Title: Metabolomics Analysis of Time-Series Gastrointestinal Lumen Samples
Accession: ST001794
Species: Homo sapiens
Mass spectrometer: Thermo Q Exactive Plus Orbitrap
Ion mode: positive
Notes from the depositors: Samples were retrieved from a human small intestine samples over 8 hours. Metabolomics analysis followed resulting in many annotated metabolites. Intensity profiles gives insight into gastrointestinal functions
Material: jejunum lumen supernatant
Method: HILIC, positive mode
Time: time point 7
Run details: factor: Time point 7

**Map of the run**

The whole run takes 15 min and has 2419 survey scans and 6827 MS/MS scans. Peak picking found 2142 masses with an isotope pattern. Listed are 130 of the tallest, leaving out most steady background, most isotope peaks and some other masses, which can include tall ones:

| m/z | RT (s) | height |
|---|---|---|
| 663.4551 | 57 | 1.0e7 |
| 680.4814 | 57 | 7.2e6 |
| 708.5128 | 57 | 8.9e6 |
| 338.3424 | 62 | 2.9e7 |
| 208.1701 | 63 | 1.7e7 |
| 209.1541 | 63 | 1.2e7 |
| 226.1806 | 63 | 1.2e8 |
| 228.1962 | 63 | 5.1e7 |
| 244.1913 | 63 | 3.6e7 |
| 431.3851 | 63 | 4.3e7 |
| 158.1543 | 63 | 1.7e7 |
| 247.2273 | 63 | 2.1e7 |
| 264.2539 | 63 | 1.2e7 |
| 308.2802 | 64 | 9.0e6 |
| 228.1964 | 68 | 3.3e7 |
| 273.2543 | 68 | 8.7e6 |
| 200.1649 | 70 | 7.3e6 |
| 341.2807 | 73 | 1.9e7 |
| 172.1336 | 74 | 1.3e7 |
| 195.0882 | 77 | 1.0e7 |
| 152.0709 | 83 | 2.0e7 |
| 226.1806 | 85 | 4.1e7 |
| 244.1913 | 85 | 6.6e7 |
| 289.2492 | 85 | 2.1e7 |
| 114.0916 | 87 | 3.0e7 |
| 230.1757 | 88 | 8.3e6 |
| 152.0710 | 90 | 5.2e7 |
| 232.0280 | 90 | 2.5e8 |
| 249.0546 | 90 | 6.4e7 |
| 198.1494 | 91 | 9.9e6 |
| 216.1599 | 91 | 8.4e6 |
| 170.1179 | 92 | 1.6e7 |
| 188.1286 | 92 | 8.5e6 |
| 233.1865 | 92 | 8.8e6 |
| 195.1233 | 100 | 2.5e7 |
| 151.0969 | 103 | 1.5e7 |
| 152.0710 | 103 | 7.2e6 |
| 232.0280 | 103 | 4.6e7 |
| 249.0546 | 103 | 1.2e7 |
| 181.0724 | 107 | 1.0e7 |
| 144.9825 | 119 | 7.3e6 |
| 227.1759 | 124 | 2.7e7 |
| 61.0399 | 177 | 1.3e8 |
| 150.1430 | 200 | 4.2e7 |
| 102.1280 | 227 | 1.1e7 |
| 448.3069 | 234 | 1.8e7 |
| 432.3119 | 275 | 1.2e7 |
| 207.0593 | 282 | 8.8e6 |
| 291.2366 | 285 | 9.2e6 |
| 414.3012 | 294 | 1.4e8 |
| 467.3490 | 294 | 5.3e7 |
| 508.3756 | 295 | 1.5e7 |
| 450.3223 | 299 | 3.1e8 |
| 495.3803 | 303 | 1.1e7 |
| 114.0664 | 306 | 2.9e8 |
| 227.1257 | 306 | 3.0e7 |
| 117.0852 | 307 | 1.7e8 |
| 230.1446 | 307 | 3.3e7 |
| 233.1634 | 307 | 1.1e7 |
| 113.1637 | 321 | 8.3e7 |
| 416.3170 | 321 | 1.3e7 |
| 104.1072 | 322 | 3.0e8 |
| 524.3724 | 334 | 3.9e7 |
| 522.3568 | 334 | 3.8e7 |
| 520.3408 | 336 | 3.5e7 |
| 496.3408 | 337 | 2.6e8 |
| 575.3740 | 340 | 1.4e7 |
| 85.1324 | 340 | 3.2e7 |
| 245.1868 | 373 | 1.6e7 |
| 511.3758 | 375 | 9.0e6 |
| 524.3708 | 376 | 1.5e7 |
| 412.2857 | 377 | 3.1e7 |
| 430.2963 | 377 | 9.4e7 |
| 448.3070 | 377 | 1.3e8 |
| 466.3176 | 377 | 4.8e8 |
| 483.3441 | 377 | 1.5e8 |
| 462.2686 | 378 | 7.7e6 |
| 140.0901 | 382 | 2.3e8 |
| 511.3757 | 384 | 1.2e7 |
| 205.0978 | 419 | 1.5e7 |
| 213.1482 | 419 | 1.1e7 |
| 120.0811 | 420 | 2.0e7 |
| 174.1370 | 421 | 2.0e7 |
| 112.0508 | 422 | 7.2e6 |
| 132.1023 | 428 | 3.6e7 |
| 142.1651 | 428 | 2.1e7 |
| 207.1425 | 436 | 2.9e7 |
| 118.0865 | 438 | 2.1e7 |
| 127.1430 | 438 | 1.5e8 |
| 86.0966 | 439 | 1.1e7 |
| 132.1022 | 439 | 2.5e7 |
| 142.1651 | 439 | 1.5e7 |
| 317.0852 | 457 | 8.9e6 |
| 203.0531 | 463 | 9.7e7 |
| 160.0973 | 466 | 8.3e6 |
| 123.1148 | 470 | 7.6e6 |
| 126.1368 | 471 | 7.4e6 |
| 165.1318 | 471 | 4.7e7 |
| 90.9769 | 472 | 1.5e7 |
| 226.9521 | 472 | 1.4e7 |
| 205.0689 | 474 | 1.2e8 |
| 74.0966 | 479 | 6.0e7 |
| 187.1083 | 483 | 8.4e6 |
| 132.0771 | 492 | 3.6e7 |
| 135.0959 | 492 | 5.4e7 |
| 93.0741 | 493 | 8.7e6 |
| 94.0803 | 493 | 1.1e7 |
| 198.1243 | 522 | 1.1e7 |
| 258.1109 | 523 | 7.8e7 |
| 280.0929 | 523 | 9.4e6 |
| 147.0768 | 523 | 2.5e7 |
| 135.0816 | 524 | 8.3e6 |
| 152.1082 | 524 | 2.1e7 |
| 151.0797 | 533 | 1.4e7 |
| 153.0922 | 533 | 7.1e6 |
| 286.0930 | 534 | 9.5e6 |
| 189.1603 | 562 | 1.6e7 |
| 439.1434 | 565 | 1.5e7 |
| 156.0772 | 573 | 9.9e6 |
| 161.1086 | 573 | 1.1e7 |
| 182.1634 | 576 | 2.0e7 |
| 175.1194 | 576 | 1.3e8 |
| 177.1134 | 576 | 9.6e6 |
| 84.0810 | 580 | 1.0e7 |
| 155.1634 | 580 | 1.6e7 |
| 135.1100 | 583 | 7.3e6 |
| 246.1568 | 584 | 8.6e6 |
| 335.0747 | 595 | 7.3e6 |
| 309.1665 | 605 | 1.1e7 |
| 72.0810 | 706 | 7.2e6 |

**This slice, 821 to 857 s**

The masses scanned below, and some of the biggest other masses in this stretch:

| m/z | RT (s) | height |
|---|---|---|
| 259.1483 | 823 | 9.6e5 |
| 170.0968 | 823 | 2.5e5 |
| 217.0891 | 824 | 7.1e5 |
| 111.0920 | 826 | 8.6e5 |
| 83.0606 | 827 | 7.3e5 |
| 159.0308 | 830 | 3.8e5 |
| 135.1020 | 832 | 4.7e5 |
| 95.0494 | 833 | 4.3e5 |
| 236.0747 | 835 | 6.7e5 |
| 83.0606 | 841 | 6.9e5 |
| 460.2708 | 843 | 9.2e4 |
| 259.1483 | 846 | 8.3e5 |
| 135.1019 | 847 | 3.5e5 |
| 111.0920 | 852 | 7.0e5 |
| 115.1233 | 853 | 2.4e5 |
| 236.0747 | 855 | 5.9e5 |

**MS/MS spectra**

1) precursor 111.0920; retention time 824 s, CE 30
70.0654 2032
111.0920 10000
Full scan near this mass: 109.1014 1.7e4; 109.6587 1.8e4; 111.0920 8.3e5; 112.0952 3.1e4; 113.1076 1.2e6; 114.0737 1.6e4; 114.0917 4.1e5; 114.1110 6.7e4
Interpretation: The ion is C6H11N2+. A better scan would help confirm this.
Annotated peaks:
111.0920 = C6H11N2+ (precursor)
70.0654 = C4H8N+ (loss of C2H3N)

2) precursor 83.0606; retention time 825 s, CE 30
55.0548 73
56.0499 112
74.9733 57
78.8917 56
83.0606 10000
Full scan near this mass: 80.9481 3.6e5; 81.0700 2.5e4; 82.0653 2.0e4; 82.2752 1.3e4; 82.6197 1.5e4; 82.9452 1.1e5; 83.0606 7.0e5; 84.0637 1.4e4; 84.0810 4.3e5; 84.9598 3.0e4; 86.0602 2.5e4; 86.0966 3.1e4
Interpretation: C4H7N2+; most likely C4H6N2 as [M+H]+. No structure assigned.

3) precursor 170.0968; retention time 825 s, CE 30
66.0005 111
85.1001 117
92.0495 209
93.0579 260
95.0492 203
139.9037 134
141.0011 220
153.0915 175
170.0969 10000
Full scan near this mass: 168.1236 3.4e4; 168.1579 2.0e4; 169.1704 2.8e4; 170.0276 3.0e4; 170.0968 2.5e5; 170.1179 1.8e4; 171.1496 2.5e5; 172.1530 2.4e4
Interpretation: The ion is C12H12N+.

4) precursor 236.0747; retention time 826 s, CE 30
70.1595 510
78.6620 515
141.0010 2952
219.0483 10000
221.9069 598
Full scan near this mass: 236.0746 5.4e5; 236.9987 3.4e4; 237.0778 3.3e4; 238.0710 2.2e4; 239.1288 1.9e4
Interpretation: The ion is C12H14NO2S+.
Annotated peaks:
219.0483 = C12H11O2S+ (loss of NH3)
141.0010 = C6H5O2S+ (loss of C6H9N)

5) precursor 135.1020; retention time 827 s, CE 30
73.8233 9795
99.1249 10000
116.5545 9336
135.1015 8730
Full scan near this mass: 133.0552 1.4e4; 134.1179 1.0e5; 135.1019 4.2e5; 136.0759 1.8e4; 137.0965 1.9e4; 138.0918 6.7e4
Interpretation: The ion is C6H15O3+. A better scan would help confirm this. Much of the strong signal is not assigned to this ion.

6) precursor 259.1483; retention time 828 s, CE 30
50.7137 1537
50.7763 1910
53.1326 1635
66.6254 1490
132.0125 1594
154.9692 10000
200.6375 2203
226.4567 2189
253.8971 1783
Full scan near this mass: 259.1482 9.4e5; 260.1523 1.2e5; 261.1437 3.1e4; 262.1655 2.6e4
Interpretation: Likely inorganic or metal-containing ion. A better scan would help confirm this.

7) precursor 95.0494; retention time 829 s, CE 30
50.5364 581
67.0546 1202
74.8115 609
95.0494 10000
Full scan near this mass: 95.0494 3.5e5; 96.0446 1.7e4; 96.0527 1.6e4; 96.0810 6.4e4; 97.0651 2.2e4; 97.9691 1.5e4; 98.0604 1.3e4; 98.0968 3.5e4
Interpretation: Tentatively Phenol, Oc1ccccc1 (C6H6O, [M+H]+). A better scan would help confirm this.
Structure candidates for C6H6O [M+H]+, most likely first:
Phenol, Oc1ccccc1: 0.64
bicyclo[2.2.0]hex-5-en-2-one, O=C1CC2C=CC12: 0.03
something else: 0.33
Annotated peaks:
95.0494 = C6H7O+ (precursor)
67.0546 = C5H7+ (loss of CO)

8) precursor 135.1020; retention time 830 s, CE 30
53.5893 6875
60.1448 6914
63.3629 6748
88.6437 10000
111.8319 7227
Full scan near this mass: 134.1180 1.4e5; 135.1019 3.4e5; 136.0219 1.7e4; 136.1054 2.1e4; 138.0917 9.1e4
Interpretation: Best ion formula, uncertain: C6H15O3+. A better scan would help confirm this. Much of the strong signal is not assigned to this ion.

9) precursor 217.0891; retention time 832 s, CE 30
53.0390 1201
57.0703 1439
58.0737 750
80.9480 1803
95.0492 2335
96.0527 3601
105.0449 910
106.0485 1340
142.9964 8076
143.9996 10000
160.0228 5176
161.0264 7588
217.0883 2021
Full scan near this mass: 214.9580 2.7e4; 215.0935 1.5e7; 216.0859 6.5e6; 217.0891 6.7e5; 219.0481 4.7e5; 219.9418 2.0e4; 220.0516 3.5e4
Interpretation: Losses from the precursor: C4H8 to 161.0264. Fragments with one fitting formula: 95.0492 C6H7O+, 57.0703 C4H9+, 53.0390 C4H5+.

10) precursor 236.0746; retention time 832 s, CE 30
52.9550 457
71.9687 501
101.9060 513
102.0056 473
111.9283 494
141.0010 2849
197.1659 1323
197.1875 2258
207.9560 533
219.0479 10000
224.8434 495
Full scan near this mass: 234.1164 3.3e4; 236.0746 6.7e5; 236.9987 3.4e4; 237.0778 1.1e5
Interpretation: Best ion formula, uncertain: C12H14NO2S+.
Annotated peaks:
219.0479 = C12H11O2S+ (loss of NH3)
141.0010 = C6H5O2S+ (loss of C6H9N)

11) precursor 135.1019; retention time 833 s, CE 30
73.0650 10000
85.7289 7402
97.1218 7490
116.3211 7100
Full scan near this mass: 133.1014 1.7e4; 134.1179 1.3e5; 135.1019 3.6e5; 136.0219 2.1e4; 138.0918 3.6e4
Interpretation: The ion is C6H15O3+. A better scan would help confirm this. Much of the strong signal is not assigned to this ion.

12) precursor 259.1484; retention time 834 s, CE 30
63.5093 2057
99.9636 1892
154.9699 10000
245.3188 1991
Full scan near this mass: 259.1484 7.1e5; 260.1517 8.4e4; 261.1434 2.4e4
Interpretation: Likely inorganic or metal-containing ion. A better scan would help confirm this.

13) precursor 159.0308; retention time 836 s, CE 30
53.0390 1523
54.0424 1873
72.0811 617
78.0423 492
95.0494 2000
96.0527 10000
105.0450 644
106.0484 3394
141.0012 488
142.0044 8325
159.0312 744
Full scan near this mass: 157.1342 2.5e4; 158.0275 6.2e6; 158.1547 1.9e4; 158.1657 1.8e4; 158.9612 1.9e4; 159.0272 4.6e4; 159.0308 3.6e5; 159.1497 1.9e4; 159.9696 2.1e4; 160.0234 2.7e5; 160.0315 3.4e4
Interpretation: Losses from the precursor: NH3 to 142.0044. Fragments with one fitting formula: 95.0494 C6H7O+, 53.0390 C4H5+.

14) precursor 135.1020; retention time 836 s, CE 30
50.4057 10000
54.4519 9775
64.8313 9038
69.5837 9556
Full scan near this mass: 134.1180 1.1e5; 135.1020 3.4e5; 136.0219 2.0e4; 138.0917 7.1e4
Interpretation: The ion is C6H15O3+. A better scan would help confirm this. Much of the strong signal is not assigned to this ion.

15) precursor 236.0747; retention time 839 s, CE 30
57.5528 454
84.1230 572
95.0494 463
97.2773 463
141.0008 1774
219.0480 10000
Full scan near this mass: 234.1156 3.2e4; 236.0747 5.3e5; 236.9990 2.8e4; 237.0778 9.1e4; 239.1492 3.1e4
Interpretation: Best structure, with high confidence: Diphenylsulfone, O=S(=O)(c1ccccc1)c1ccccc1 (C12H10O2S, [M+NH4]+).
Structure candidates for C12H10O2S [M+NH4]+, most likely first:
Diphenylsulfone, O=S(=O)(c1ccccc1)c1ccccc1: 0.95
something else: 0.05
Annotated peaks:
219.0480 = C12H11O2S+ (loss of NH3)
141.0008 = C6H5O2S+ from *S(=O)(=O)c1ccccc1
95.0494 = C6H7O+

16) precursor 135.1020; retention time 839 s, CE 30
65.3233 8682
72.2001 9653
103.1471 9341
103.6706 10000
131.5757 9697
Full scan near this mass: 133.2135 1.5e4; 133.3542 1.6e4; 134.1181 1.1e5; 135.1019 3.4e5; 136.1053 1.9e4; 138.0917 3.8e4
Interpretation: Best ion formula, uncertain: C6H15O3+. A better scan would help confirm this. Much of the strong signal is not assigned to this ion.

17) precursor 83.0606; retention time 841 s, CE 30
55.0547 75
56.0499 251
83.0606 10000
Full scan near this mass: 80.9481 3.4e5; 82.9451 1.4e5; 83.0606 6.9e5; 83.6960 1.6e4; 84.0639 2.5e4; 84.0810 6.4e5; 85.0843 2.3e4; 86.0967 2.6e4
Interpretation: C4H7N2+; most likely C4H6N2 as [M+H]+. No structure assigned. A better scan would help confirm this.
Structure candidates for C4H6N2 [M+H]+, most likely first:
Fomepizole, Cc1cn[nH]c1: 0.31
4-methylimidazole, Cc1cnc[nH]1: 0.05
N-methylpyrazole, Cn1cccn1: 0.03
5-methyl-1H-pyrazole, Cc1ccn[nH]1: 0.03
1-Methylimidazole, Cn1ccnc1: 0.03
something else: 0.55
Annotated peaks:
83.0606 = C4H7N2+ (precursor)
56.0499 = C3H6N+ (loss of HCN)

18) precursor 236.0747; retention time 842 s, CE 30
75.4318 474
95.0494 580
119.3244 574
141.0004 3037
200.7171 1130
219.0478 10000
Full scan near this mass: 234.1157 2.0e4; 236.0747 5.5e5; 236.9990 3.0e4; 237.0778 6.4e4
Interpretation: Best structure, with high confidence: Diphenylsulfone, O=S(=O)(c1ccccc1)c1ccccc1 (C12H10O2S, [M+NH4]+).
Structure candidates for C12H10O2S [M+NH4]+, most likely first:
Diphenylsulfone, O=S(=O)(c1ccccc1)c1ccccc1: 0.95
something else: 0.05
Annotated peaks:
219.0478 = C12H11O2S+ (loss of NH3)
141.0004 = C6H5O2S+ from *S(=O)(=O)c1ccccc1
95.0494 = C6H7O+

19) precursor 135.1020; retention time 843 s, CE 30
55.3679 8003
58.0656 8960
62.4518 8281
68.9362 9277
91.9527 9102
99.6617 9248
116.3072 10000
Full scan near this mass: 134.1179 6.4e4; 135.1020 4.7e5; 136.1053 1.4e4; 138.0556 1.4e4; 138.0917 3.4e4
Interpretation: Best ion formula, uncertain: C6H15O3+. Much of the strong signal is not assigned to this ion.

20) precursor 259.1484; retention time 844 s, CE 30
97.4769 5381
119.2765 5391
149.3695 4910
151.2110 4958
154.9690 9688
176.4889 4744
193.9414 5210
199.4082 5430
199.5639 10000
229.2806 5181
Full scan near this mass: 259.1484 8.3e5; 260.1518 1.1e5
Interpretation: Likely inorganic or metal-containing ion. A better scan would help confirm this.

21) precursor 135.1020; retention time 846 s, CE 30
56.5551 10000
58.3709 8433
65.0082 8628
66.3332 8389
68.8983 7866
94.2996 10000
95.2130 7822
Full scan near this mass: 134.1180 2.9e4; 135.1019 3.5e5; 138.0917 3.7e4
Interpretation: The ion is C6H15O3+. A better scan would help confirm this. Much of the strong signal is not assigned to this ion.

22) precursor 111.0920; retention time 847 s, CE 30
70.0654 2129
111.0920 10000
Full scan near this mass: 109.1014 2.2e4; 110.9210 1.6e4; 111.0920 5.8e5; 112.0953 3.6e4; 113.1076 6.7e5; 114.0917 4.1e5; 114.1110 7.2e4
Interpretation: The ion is C6H11N2+. A better scan would help confirm this.
Annotated peaks:
111.0920 = C6H11N2+ (precursor)
70.0654 = C4H8N+ (loss of C2H3N)

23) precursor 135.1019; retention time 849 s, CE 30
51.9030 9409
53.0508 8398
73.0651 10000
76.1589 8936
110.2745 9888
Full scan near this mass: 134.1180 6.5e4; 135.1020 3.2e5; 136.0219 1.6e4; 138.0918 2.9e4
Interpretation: C6H15O3+; most likely C6H14O3 as [M+H]+. No structure assigned. Much of the strong signal is not assigned to this ion.

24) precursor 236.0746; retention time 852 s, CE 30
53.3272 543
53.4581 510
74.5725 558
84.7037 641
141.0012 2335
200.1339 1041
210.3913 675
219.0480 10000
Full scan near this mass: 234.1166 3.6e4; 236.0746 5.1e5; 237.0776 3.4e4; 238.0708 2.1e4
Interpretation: The ion is C12H14NO2S+.
Annotated peaks:
219.0480 = C12H11O2S+ (loss of NH3)
141.0012 = C6H5O2S+ (loss of C6H9N)

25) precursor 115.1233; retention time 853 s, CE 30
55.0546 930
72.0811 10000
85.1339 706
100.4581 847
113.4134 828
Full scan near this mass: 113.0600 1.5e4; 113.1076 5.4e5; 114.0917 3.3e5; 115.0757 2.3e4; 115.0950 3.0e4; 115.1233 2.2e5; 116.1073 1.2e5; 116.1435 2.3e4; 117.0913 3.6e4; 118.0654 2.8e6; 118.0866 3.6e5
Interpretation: C6H15N2+; most likely C6H14N2 as [M+H]+. No structure assigned.
Annotated peaks:
72.0811 = C4H10N+ (loss of C2H5N)
55.0546 = C4H7+ (loss of C2H8N2)

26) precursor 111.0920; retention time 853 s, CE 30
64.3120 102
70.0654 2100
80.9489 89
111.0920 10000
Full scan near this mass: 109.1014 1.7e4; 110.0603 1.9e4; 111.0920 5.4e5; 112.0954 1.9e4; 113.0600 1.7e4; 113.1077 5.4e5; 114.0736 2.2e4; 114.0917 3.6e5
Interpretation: The ion is C6H11N2+. A better scan would help confirm this.
Annotated peaks:
111.0920 = C6H11N2+ (precursor)
70.0654 = C4H8N+ (loss of C2H3N)

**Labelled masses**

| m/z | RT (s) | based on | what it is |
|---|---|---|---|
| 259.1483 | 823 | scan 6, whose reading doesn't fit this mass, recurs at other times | not assigned (perhaps background, or a peak's tail) |
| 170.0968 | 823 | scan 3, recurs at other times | probably C12H12N+ (perhaps background, or a peak's tail) |
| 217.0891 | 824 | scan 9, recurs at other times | not assigned (perhaps background, or a peak's tail) |
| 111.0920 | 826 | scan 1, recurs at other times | probably C6H11N2+ (perhaps background, or a peak's tail) |
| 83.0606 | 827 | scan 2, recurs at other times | probably C4H6N2 [M+H]+ (perhaps background, or a peak's tail) |
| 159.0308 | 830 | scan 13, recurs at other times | not assigned (perhaps background, or a peak's tail) |
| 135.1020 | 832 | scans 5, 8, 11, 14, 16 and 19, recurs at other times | probably C6H15O3+ (the spectrum may be mixed) (perhaps background, or a peak's tail) |
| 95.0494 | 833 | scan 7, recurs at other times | tentatively Phenol, C6H6O [M+H]+ (perhaps background, or a peak's tail) |
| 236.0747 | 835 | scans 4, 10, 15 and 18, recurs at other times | Diphenylsulfone, C12H10O2S [M+NH4]+, usually a lab contaminant (perhaps background, or a peak's tail) |
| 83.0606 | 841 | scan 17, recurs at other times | probably C4H6N2 [M+H]+ (perhaps background, or a peak's tail) |
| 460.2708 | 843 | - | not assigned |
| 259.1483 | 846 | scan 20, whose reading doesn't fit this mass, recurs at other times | not assigned (perhaps background, or a peak's tail) |
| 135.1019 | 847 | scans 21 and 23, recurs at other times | probably C6H14O3 [M+H]+ (the spectrum may be mixed) (perhaps background, or a peak's tail) |
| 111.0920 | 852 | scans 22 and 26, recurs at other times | probably C6H11N2+ (perhaps background, or a peak's tail) |
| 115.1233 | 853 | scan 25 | probably C6H14N2 [M+H]+ |
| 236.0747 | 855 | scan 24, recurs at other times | C12H14NO2S+ (perhaps background, or a peak's tail) |